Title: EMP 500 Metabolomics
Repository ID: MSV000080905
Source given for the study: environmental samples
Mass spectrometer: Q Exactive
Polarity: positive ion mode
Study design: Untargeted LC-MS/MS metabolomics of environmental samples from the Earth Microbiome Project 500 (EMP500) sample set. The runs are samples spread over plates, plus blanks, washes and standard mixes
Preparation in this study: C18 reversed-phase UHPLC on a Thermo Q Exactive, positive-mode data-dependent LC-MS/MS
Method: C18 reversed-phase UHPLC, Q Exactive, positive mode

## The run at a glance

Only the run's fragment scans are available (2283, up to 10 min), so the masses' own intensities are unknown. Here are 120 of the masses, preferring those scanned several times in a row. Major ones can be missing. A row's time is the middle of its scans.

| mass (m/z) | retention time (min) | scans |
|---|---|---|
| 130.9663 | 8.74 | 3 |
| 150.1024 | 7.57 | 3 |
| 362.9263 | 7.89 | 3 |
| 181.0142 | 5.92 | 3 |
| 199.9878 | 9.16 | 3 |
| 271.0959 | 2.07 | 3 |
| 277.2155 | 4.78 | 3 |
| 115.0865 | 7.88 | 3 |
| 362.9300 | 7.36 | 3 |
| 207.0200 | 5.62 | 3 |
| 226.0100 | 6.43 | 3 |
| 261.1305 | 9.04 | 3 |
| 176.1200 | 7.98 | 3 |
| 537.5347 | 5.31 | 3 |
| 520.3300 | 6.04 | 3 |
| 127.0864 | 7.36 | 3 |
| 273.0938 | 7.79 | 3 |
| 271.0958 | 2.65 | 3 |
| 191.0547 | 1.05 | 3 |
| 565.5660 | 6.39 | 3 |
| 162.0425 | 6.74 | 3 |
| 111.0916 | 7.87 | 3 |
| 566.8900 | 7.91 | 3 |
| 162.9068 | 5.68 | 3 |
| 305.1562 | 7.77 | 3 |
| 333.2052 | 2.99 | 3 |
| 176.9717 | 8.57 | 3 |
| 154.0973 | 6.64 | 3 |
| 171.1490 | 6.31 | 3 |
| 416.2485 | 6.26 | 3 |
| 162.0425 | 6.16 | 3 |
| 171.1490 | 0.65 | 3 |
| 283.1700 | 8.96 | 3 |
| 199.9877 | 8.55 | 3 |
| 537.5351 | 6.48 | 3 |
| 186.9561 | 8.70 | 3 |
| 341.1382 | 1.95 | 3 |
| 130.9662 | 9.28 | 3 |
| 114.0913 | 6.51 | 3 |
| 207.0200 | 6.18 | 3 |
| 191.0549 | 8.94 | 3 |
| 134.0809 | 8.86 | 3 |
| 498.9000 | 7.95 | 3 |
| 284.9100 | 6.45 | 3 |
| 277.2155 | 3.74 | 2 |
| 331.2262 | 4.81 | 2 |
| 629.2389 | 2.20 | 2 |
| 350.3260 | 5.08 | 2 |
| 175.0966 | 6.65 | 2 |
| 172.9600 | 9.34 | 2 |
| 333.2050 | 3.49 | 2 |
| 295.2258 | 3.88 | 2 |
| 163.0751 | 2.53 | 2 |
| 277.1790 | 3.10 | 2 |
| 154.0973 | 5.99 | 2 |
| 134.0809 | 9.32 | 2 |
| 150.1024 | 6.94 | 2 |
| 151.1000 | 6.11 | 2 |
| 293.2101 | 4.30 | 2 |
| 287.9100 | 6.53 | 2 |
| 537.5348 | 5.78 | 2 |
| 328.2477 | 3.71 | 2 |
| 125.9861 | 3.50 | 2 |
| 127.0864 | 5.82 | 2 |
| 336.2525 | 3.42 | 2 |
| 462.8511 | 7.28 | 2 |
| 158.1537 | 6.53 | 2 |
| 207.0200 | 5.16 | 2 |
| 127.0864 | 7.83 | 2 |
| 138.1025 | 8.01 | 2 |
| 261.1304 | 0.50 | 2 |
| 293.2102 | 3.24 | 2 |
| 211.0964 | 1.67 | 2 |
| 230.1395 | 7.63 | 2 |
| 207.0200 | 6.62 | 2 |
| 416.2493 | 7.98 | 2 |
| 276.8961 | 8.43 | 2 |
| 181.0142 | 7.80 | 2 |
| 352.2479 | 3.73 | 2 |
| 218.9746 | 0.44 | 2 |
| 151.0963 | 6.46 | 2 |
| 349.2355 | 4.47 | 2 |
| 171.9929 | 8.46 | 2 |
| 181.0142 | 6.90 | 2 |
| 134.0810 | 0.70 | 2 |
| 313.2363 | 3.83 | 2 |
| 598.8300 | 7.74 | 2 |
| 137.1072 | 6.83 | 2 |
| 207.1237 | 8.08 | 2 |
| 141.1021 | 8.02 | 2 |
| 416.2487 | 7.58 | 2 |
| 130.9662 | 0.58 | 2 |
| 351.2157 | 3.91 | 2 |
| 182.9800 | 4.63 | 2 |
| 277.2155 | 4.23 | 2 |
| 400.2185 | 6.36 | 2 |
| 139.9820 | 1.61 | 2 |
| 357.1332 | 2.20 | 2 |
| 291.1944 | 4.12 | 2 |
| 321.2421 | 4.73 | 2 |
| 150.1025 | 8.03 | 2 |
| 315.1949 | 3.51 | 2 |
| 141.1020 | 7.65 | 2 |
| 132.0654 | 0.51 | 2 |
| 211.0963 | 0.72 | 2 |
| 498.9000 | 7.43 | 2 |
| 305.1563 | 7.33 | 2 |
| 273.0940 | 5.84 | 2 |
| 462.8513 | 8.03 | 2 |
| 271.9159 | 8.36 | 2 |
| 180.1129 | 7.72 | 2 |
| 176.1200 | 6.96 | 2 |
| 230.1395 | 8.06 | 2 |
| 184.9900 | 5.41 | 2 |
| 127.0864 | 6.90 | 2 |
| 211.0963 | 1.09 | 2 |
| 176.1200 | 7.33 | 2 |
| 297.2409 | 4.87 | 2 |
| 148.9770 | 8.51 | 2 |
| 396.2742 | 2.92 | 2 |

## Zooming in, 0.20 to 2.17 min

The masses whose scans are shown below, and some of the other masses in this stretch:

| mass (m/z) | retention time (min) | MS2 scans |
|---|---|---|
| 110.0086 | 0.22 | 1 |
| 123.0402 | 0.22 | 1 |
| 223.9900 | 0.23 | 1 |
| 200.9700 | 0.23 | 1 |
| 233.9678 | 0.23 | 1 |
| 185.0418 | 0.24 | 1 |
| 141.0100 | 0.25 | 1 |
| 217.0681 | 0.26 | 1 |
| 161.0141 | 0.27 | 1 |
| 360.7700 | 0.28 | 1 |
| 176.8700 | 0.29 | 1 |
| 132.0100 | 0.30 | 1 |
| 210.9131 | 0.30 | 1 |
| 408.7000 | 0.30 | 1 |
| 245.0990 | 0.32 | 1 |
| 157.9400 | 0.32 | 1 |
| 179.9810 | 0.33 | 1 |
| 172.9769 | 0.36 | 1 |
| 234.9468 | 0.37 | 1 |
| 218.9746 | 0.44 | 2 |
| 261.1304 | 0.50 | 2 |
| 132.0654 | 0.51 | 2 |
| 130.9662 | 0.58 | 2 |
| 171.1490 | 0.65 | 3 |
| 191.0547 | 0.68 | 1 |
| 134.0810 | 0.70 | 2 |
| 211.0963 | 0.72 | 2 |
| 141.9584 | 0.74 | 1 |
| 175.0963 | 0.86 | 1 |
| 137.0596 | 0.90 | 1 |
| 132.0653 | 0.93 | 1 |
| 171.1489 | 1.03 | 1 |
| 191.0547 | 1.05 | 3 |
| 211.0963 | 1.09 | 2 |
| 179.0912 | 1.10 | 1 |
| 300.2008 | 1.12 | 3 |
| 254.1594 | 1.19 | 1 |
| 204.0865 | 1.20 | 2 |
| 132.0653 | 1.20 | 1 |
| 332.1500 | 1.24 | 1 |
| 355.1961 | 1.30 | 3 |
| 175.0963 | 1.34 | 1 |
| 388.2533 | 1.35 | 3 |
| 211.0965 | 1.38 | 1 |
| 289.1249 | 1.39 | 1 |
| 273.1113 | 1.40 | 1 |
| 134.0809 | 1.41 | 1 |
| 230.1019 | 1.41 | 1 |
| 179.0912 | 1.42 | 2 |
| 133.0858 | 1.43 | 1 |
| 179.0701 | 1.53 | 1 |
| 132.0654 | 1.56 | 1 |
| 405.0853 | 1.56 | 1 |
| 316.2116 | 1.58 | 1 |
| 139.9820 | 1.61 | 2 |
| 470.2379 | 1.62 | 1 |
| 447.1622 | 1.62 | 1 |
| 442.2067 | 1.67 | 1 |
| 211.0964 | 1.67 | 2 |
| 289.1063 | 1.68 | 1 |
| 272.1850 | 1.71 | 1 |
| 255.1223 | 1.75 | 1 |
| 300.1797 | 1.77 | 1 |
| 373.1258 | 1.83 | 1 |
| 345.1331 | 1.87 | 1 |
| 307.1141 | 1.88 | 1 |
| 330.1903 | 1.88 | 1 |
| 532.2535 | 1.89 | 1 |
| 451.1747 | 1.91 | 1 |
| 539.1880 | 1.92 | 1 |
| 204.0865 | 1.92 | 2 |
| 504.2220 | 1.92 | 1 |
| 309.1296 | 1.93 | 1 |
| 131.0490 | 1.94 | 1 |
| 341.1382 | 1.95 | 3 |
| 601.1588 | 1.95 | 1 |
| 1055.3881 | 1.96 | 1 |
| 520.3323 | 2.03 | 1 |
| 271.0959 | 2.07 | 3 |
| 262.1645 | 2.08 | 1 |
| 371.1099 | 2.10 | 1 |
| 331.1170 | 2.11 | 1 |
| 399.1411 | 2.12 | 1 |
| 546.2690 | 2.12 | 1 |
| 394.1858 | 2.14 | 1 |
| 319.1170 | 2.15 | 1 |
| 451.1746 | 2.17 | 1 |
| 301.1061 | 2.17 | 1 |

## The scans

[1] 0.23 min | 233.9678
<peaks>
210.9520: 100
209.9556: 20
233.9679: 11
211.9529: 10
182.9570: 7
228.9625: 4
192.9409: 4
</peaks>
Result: Reads as inorganic or metal-containing ion. Confidence 0.80.

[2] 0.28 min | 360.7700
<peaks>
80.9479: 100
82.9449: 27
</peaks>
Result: Reads as inorganic or metal-containing ion. Confidence 0.80.

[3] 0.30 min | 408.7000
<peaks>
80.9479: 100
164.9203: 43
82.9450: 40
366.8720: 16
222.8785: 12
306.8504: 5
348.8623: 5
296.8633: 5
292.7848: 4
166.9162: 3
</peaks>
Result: Reads as inorganic or metal-containing ion. Confidence 0.80.

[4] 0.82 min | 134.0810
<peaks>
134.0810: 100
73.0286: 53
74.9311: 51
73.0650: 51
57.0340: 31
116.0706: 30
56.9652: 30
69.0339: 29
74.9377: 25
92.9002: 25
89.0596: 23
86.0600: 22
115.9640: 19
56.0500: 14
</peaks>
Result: Composition C5H12NO3+; not identified further. Confidence 0.93.
Peak assignments:
  56.0500 = C3H6N+ (loss of C2H6O3)
  57.0340 = C3H5O+ (loss of C2H7NO2)
  69.0339 = C4H5O+
  73.0286 = C3H5O2+ (loss of C2H7NO)
  73.0650 = C4H9O+ (loss of CH3NO2)
  86.0600 = C4H8NO+ (loss of CH4O2)
  89.0596 = C4H9O2+ (loss of CH3NO)
  116.0706 = C5H10NO2+ (loss of H2O)
  134.0810 = C5H12NO3+ (precursor)

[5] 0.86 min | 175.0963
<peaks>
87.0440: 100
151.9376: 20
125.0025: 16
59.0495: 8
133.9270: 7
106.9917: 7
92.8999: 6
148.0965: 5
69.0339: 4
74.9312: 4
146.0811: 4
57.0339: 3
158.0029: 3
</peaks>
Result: Composition C8H15O4+; not identified further. May be an in-source fragment. Confidence 0.94.
Peak assignments:
  59.0495 = C3H7O+
  69.0339 = C4H5O+
  87.0440 = C4H7O2+ (loss of C4H8O2)

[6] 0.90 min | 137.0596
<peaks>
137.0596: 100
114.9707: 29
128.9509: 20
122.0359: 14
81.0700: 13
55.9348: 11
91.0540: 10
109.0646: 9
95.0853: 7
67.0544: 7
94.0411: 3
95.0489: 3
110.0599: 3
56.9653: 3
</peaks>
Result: Composition C8H9O2+; not identified further.

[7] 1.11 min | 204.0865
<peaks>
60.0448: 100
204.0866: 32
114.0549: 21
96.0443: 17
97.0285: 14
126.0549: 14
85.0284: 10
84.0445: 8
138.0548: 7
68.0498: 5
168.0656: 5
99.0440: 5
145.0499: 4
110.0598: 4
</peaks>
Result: Composition C8H14NO5+; not identified further. Confidence 1.00. Class: Organooxygen compounds.
Peak assignments:
  60.0448 = C2H6NO+
  68.0498 = C4H6N+
  84.0445 = C4H6NO+
  85.0284 = C4H5O2+
  96.0443 = C5H6NO+
  97.0285 = C5H5O2+
  99.0440 = C5H7O2+
  110.0598 = C6H8NO+ (loss of C2H6O4)
  114.0549 = C5H8NO2+ (loss of C3H6O3)
  126.0549 = C6H8NO2+ (loss of C2H6O3)
  138.0548 = C7H8NO2+
  145.0499 = C6H9O4+ (loss of C2H5NO)
  168.0656 = C8H10NO3+ (loss of 2 H2O)
  204.0866 = C8H14NO5+ (precursor)

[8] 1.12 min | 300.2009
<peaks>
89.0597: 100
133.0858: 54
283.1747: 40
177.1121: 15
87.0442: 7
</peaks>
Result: C12H26O7, seen as [M+NH4]+; assigned to Hexaethylene glycol, OCCOCCOCCOCCOCCOCCO. Confidence 0.95. Class: Organooxygen compounds.
Chance of each structure for C12H26O7 [M+NH4]+:
  Hexaethylene glycol, OCCOCCOCCOCCOCCOCCO: 95%
  not listed: 5%
Peak assignments:
  87.0442 = C4H7O2+
  89.0597 = C4H9O2+ (*CCOCCO)
  133.0858 = C6H13O3+ (*CCOCCOCCO)
  283.1747 = C12H27O7+ (loss of NH3)

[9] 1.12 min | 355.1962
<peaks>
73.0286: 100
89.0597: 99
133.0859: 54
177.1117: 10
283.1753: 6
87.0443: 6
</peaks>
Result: Ion C15H31O9+, likely [M+H]+ of C15H30O9; structure open. Confidence 0.98. Class: Carboxylic acids and derivatives.
Chance of each structure for C15H30O9 [M+H]+:
  O=COCCOCCOCCOCCOCCOCCOCCO (in silico): 22%
  not listed: 78%
Peak assignments:
  73.0286 = C3H5O2+
  87.0443 = C4H7O2+
  89.0597 = C4H9O2+
  133.0859 = C6H13O3+
  177.1117 = C8H17O4+
  283.1753 = C12H27O7+ (loss of C3H4O2)

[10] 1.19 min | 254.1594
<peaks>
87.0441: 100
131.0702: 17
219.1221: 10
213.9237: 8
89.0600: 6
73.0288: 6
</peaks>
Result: Ion C10H24NO6+, likely [M+NH4]+ of C10H20O6; structure open. Confidence 0.98.
Chance of each structure for C10H20O6 [M+NH4]+:
  O=CCOCCOCCOCCOCCO: 7%
  2-[2-[2-(2-hydroxyethoxy)ethoxy]ethoxy]ethyl acetate, CC(=O)OCCOCCOCCOCCO (in silico): 3%
  not listed: 90%
Peak assignments:
  73.0288 = C3H5O2+
  87.0441 = C4H7O2+
  89.0600 = C4H9O2+
  131.0702 = C6H11O3+
  219.1221 = C10H19O5+ (loss of H2O + NH3)

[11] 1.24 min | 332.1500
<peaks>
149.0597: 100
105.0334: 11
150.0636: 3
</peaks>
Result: [M+NH4]+ of C18H18O5; probably Diethylene glycol dibenzoate, O=C(OCCOCCOC(=O)c1ccccc1)c1ccccc1 or a near isomer. Confidence 0.89. Class: Benzene and substituted derivatives.
Chance of each structure for C18H18O5 [M+NH4]+:
  Diethylene glycol dibenzoate, O=C(OCCOCCOC(=O)c1ccccc1)c1ccccc1: 49%
  not listed: 51%
Peak assignments:
  105.0334 = C7H5O+
  149.0597 = C9H9O2+

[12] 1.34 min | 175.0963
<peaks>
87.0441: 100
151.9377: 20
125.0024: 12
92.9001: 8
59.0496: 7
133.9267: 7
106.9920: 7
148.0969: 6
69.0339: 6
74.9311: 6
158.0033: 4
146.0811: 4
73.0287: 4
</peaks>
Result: Composition C8H15O4+; not identified further. May be an in-source fragment. Confidence 0.94.
Peak assignments:
  59.0496 = C3H7O+
  69.0339 = C4H5O+
  87.0441 = C4H7O2+ (loss of C4H8O2)

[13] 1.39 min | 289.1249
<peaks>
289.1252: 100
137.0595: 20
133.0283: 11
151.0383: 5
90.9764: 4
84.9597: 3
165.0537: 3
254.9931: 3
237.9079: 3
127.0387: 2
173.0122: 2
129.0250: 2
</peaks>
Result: Ion C11H22NaO7+, likely [M+Na]+ of C11H22O7; structure open. Another ion of the same compound would help confirm this. Confidence 0.74.
Peak assignments:
  127.0387 = C6H7O3+
  133.0283 = C8H5O2+
  137.0595 = C8H9O2+
  151.0383 = C8H7O3+
  165.0537 = C9H9O3+
  289.1252 = C11H22NaO7+ (precursor)

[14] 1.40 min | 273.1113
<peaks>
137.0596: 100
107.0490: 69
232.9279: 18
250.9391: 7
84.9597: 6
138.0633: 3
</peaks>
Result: Composition C16H17O4+; not identified further. Confidence 1.00.
Peak assignments:
  107.0490 = C7H7O+
  137.0596 = C8H9O2+

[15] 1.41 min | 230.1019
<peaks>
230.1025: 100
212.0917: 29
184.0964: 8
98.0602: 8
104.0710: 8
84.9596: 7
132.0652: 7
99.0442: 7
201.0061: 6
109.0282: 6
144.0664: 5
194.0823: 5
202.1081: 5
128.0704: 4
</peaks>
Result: Best ion formula, uncertain: C10H16NO5+. Confidence 0.77.
Peak assignments:
  98.0602 = C5H8NO+
  99.0442 = C5H7O2+
  104.0710 = C4H10NO2+
  109.0282 = C6H5O2+
  128.0704 = C6H10NO2+
  132.0652 = C5H10NO3+ (loss of C5H6O2)
  144.0664 = C6H10NO3+ (loss of C4H6O2)
  184.0964 = C9H14NO3+ (loss of CH2O2)
  202.1081 = C9H16NO4+ (loss of CO)
  212.0917 = C10H14NO4+ (loss of H2O)
  230.1025 = C10H16NO5+ (precursor)

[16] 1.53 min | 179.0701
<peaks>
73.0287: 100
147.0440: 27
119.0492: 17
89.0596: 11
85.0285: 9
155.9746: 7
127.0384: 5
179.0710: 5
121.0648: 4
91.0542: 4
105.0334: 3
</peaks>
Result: Composition C10H11O3+; not identified further. Confidence 1.00.
Peak assignments:
  73.0287 = C3H5O2+
  85.0285 = C4H5O2+ (loss of C6H6O)
  119.0492 = C8H7O+ (loss of C2H4O2)
  121.0648 = C8H9O+ (loss of C2H2O2)
  127.0384 = C6H7O3+ (loss of C4H4)
  147.0440 = C9H7O2+ (loss of CH4O)
  179.0710 = C10H11O3+ (precursor)

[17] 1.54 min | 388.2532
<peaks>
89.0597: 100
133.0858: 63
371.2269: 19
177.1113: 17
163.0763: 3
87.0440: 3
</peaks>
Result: C16H34O9, seen as [M+NH4]+; assigned to Octaethylene glycol, OCCOCCOCCOCCOCCOCCOCCOCCO. Confidence 0.90. Class: Organooxygen compounds.
Chance of each structure for C16H34O9 [M+NH4]+:
  Octaethylene glycol, OCCOCCOCCOCCOCCOCCOCCOCCO: 90%
  not listed: 10%
Peak assignments:
  89.0597 = C4H9O2+ (*CCOCCO)
  133.0858 = C6H13O3+ (*CCOCCOCCO)
  177.1113 = C8H17O4+ (*CCOCCOCCOCCO)
  371.2269 = C16H35O9+ (loss of NH3)

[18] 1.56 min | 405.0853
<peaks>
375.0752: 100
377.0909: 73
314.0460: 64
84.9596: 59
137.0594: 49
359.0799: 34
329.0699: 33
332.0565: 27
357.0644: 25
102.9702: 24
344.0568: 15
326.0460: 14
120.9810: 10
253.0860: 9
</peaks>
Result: Reads as metal adduct ion. Confidence 0.55.

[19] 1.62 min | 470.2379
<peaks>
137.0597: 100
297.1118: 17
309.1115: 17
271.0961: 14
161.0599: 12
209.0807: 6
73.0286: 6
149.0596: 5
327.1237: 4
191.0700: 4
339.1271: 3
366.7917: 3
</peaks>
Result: Low-mass fragments fit 73.0286 C3H5O2+.

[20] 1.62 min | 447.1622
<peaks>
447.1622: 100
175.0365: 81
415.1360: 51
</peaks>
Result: Best ion formula, uncertain: C21H28NaO9+. Confidence 0.70.
Peak assignments:
  175.0365 = C8H8NaO3+
  415.1360 = C20H24NaO8+ (loss of CH4O)
  447.1622 = C21H28NaO9+ (precursor)

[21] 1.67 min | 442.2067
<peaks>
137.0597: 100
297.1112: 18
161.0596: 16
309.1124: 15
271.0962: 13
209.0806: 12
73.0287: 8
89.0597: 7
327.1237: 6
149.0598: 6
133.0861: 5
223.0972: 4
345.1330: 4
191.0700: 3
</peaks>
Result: Candidate ion formulas, none certain: C21H32NO9+ 0.74. Top candidate: [M+NH4]+ of C21H28O9. If C21H32NO9+: assigned product ions: 327.1237 C19H19O5+, 309.1124 C19H17O4+, 297.1112 C18H17O4+, 223.0972 C12H15O4+, 209.0806 C11H13O4+, 161.0596 C10H9O2+, 149.0598 C9H9O2+, 137.0597 C8H9O2+, 133.0861 C6H13O3+, 89.0597 C4H9O2+, 73.0287 C3H5O2+.

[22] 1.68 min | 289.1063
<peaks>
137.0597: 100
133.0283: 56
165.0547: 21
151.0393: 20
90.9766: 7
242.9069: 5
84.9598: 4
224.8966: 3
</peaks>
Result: Ion C16H17O5+, likely [M+H]+ of C16H16O5; structure open. Confidence 0.98. Class: Stilbenes.
Chance of each structure for C16H16O5 [M+H]+:
  1,2-bis(4-hydroxy-3-methoxyphenyl)ethanone, COc1cc(CC(=O)c2ccc(O)c(OC)c2)ccc1O: 12%
  COc1ccc(C(=O)Cc2ccc(O)c(OC)c2)c(O)c1: 3%
  not listed: 85%
Peak assignments:
  133.0283 = C8H5O2+
  137.0597 = C8H9O2+
  151.0393 = C8H7O3+
  165.0547 = C9H9O3+

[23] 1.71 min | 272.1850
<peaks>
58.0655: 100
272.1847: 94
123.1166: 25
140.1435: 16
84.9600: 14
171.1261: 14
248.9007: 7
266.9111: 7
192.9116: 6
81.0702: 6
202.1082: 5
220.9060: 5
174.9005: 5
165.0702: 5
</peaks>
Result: Ion C14H26NO4+, likely [M+H]+ of C14H25NO4; structure open. Confidence 0.97.
Peak assignments:
  58.0655 = C3H8N+
  81.0702 = C6H9+
  123.1166 = C9H15+
  140.1435 = C9H18N+
  202.1082 = C9H16NO4+ (loss of C5H10)
  272.1847 = C14H26NO4+ (precursor)

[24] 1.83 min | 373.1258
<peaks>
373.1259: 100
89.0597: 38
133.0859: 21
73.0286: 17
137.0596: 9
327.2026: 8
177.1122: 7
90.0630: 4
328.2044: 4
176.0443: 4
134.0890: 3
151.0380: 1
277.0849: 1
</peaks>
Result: Low-mass fragments fit 133.0859 C6H13O3+, 89.0597 C4H9O2+, 73.0286 C3H5O2+. Candidate ion formulas, none certain: C18H22NaO7+ 0.08.

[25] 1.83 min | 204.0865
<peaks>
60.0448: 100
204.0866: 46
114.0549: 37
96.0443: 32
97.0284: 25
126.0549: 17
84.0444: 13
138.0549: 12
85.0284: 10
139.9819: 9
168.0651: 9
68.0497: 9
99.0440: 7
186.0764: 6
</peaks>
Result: Level 3: related to the [M+H-H2O]+ ion of Glucosamine, NC1C(O)OC(CO)C(O)C1O, with +C2H2O (+42.0106 Da). That gives C8H14NO5+. Treat the relationship as a lead only.
Peak assignments:
  60.0448 = C2H6NO+
  68.0497 = C4H6N+
  84.0444 = C4H6NO+
  85.0284 = C4H5O2+
  96.0443 = C5H6NO+
  97.0284 = C5H5O2+
  99.0440 = C5H7O2+
  114.0549 = C5H8NO2+ (loss of C3H6O3)
  126.0549 = C6H8NO2+ (loss of C2H6O3)
  138.0549 = C7H8NO2+
  168.0651 = C8H10NO3+ (loss of 2 H2O)
  186.0764 = C8H12NO4+ (loss of H2O)
  204.0866 = C8H14NO5+ (precursor)

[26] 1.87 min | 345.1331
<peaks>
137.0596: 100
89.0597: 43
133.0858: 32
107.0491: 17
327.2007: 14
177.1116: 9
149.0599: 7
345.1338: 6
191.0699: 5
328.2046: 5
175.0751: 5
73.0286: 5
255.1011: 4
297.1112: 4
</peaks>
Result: Ion C19H21O6+, likely [M+H]+ of C19H20O6; structure open. Confidence 0.83.
Peak assignments:
  73.0286 = C3H5O2+
  89.0597 = C4H9O2+
  107.0491 = C7H7O+
  133.0858 = C6H13O3+
  137.0596 = C8H9O2+
  149.0599 = C9H9O2+
  175.0751 = C11H11O2+
  191.0699 = C11H11O3+
  255.1011 = C16H15O3+ (loss of C3H6O3)
  297.1112 = C18H17O4+ (loss of CH4O2)
  345.1338 = C19H21O6+ (precursor)

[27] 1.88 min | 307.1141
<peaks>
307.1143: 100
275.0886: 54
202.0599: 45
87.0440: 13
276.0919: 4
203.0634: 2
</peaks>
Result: Ion C14H20NaO6+, likely [M+Na]+ of C14H20O6; structure open. Confidence 0.81.
Peak assignments:
  87.0440 = C4H7O2+
  202.0599 = C10H11NaO3+•
  275.0886 = C13H16NaO5+ (loss of CH4O)
  307.1143 = C14H20NaO6+ (precursor)

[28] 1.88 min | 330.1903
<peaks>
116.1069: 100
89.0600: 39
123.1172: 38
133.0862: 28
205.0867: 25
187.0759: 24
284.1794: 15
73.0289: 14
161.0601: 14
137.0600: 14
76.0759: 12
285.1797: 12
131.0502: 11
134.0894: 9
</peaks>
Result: Best ion formula, uncertain: C16H28NO6+. Confidence 0.84.
Peak assignments:
  73.0289 = C3H5O2+
  76.0759 = C3H10NO+
  89.0600 = C4H9O2+
  116.1069 = C6H14NO+
  123.1172 = C9H15+
  133.0862 = C6H13O3+
  137.0600 = C8H9O2+
  161.0601 = C10H9O2+

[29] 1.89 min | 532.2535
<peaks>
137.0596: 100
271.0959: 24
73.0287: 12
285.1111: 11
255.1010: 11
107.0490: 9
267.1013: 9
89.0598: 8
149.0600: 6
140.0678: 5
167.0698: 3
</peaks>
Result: Candidate ion formulas, none certain: C28H38NO9+ 0.67. If C28H38NO9+: assigned ions: 285.1111 C17H17O4+, 271.0959 C16H15O4+, 267.1013 C17H15O3+, 255.1010 C16H15O3+, 149.0600 C9H9O2+, 137.0596 C8H9O2+, 107.0490 C7H7O+, 89.0598 C4H9O2+, 73.0287 C3H5O2+.

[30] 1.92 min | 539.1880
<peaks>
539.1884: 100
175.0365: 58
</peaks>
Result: Best ion formula, uncertain: C27H32NaO10+. Confidence 0.67.
Chance of each structure for C27H32O10 [M+Na]+:
  COc1cc(C(O)C(CO)Oc2ccc(C(O)C(CO)c3ccc(O)c(OC)c3)cc2OC)ccc1O: 29%
  not listed: 71%
Peak assignments:
  175.0365 = C8H8NaO3+
  539.1884 = C27H32NaO10+ (precursor)

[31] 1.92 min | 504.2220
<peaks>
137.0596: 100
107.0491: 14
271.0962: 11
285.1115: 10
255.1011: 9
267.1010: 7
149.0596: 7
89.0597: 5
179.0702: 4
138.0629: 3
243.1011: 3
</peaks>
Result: Best ion formula, uncertain: C26H34NO9+. Another ion of the same compound would help confirm this. Confidence 0.61.
Peak assignments:
  89.0597 = C4H9O2+
  107.0491 = C7H7O+
  137.0596 = C8H9O2+
  149.0596 = C9H9O2+
  179.0702 = C10H11O3+
  255.1011 = C16H15O3+
  267.1010 = C17H15O3+
  271.0962 = C16H15O4+
  285.1115 = C17H17O4+

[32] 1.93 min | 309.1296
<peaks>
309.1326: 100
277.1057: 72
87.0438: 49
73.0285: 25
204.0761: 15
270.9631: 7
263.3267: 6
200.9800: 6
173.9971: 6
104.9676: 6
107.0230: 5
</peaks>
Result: Low-mass fragments fit 87.0438 C4H7O2+, 73.0285 C3H5O2+.

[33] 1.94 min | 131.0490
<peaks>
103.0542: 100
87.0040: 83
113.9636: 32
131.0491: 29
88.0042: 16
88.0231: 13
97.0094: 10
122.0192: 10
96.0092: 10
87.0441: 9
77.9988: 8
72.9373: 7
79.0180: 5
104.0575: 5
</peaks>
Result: Composition C9H7O+; not identified further. Much of the strong signal is not assigned to this ion.

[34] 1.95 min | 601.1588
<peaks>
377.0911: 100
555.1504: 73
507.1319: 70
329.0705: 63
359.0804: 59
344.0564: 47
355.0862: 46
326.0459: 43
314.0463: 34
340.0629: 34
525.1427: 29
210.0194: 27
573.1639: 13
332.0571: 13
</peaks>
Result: Precursor loses CO to 573.1639.

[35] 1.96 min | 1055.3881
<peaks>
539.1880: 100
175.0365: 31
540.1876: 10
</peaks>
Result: Best ion formula, uncertain: C54H64NaO20+. Another ion of the same compound would help confirm this. Much of the strong signal is not assigned to this ion.

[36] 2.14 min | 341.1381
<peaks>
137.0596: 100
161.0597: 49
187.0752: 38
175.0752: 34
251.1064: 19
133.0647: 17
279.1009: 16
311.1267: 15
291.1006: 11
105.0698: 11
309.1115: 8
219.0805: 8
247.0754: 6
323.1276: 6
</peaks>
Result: Composition C20H21O5+; not identified further. Confidence 1.00.
Peak assignments:
  105.0698 = C8H9+
  133.0647 = C9H9O+
  137.0596 = C8H9O2+
  161.0597 = C10H9O2+
  175.0752 = C11H11O2+
  187.0752 = C12H11O2+
  219.0805 = C16H11O+
  247.0754 = C17H11O2+
  251.1064 = C17H15O2+ (loss of C3H6O3)
  279.1009 = C18H15O3+ (loss of C2H6O2)
  291.1006 = C19H15O3+
  309.1115 = C19H17O4+ (loss of CH4O)
  311.1267 = C19H19O4+ (loss of CH2O)
  323.1276 = C20H19O4+ (loss of H2O)

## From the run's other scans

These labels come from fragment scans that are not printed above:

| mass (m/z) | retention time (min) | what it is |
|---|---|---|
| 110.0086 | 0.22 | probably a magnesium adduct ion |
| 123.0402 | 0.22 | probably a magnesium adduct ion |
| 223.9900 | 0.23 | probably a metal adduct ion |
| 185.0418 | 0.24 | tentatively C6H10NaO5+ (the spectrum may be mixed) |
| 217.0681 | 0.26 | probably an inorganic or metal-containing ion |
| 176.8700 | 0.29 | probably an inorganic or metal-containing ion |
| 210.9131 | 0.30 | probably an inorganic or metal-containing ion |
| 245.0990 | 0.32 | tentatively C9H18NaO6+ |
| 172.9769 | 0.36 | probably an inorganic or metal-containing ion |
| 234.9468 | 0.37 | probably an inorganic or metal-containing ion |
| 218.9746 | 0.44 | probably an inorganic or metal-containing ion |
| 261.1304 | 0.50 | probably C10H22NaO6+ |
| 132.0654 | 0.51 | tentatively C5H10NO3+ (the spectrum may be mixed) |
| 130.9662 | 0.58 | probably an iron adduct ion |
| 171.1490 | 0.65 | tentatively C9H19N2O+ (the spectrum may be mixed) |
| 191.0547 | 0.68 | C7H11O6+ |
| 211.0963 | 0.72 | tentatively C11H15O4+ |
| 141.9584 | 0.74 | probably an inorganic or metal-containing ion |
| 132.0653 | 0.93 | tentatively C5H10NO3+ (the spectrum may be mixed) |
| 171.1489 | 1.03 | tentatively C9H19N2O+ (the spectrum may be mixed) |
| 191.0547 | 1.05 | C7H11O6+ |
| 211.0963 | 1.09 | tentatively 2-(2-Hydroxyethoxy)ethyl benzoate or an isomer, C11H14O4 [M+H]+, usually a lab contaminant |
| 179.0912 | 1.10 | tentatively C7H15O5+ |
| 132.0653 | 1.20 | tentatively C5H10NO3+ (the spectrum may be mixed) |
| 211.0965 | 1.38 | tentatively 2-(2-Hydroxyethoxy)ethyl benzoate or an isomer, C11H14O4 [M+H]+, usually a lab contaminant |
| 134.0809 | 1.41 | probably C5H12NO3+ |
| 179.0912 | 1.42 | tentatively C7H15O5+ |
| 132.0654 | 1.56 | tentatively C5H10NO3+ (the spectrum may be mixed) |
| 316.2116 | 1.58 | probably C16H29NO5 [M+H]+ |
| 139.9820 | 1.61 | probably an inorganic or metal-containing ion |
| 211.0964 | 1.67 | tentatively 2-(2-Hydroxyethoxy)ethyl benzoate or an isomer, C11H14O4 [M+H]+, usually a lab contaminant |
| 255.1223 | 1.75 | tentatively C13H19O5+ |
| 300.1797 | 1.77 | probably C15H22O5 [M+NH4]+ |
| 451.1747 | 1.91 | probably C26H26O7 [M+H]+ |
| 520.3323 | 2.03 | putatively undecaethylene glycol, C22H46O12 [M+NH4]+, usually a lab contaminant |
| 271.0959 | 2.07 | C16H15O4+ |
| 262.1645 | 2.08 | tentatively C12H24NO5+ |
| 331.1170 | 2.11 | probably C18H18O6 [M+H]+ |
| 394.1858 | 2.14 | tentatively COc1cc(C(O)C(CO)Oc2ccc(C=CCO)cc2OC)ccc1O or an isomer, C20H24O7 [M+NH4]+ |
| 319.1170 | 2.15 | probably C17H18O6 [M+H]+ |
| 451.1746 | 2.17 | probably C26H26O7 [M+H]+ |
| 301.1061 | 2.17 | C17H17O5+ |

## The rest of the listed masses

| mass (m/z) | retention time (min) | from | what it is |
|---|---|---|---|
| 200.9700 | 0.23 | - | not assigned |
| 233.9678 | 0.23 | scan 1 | probably an inorganic or metal-containing ion |
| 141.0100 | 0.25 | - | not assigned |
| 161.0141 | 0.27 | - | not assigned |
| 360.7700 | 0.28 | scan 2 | probably an inorganic or metal-containing ion |
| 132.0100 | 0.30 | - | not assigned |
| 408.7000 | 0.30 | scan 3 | probably an inorganic or metal-containing ion |
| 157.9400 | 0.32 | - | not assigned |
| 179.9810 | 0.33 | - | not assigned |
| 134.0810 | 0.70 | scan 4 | C5H12NO3+ |
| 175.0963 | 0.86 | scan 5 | C8H15O4+ |
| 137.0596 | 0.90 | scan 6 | probably C8H9O2+ |
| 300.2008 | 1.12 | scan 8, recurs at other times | Hexaethylene glycol, C12H26O7 [M+NH4]+, usually a lab contaminant (perhaps background, or a peak's tail) |
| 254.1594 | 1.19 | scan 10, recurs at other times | probably C10H20O6 [M+NH4]+ (perhaps background, or a peak's tail) |
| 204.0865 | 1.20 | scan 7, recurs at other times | C8H14NO5+ (perhaps background, or a peak's tail) |
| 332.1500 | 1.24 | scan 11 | likely Diethylene glycol dibenzoate or an isomer, C18H18O5 [M+NH4]+, usually a lab contaminant |
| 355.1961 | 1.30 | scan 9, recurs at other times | probably C15H30O9 [M+H]+ (perhaps background, or a peak's tail) |
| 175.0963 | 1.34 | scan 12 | C8H15O4+ |
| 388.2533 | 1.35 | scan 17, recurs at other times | Octaethylene glycol, C16H34O9 [M+NH4]+, usually a lab contaminant (perhaps background, or a peak's tail) |
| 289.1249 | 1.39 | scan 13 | probably C11H22O7 [M+Na]+ |
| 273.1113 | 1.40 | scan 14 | C16H17O4+ |
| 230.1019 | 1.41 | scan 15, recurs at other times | tentatively C10H16NO5+ (perhaps background, or a peak's tail) |
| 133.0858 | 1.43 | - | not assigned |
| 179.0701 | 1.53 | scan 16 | C10H11O3+ |
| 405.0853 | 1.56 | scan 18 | probably a metal adduct ion |
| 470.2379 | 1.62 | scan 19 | not assigned |
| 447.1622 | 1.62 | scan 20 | tentatively C21H28NaO9+ |
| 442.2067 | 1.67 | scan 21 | not assigned |
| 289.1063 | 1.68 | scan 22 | probably C16H16O5 [M+H]+ |
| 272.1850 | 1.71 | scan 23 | probably C14H25NO4 [M+H]+ |
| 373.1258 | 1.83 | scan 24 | not assigned |
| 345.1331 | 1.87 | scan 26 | probably C19H20O6 [M+H]+ |
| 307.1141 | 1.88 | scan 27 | probably C14H20O6 [M+Na]+ |
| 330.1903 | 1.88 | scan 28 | tentatively C16H28NO6+ |
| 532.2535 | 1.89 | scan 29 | not assigned |
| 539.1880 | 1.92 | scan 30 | tentatively C27H32NaO10+ |
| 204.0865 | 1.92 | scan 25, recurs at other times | C8H14NO5+ (perhaps background, or a peak's tail) |
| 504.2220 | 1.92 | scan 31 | tentatively C26H34NO9+ |
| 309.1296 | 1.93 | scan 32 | not assigned |
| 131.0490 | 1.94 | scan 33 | probably C9H7O+ (the spectrum may be mixed) |
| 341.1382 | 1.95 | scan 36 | C20H21O5+ |
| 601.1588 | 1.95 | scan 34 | not assigned |
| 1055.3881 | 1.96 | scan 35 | tentatively C54H64NaO20+ (the spectrum may be mixed) |
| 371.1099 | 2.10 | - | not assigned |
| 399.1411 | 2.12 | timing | probably [M+Na]+ of the molecule that gives 394.1858 (tentatively COc1cc(C(O)C(CO)Oc2ccc(C=CCO)cc2OC)ccc1O or an isomer) |
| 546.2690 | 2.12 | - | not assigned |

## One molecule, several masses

- At 2.14 min, 2 masses probably come from one molecule, tentatively COc1cc(C(O)C(CO)Oc2ccc(C=CCO)cc2OC)ccc1O or an isomer (C20H24O7): 394.1858 [M+NH4]+ and 399.1411 [M+Na]+.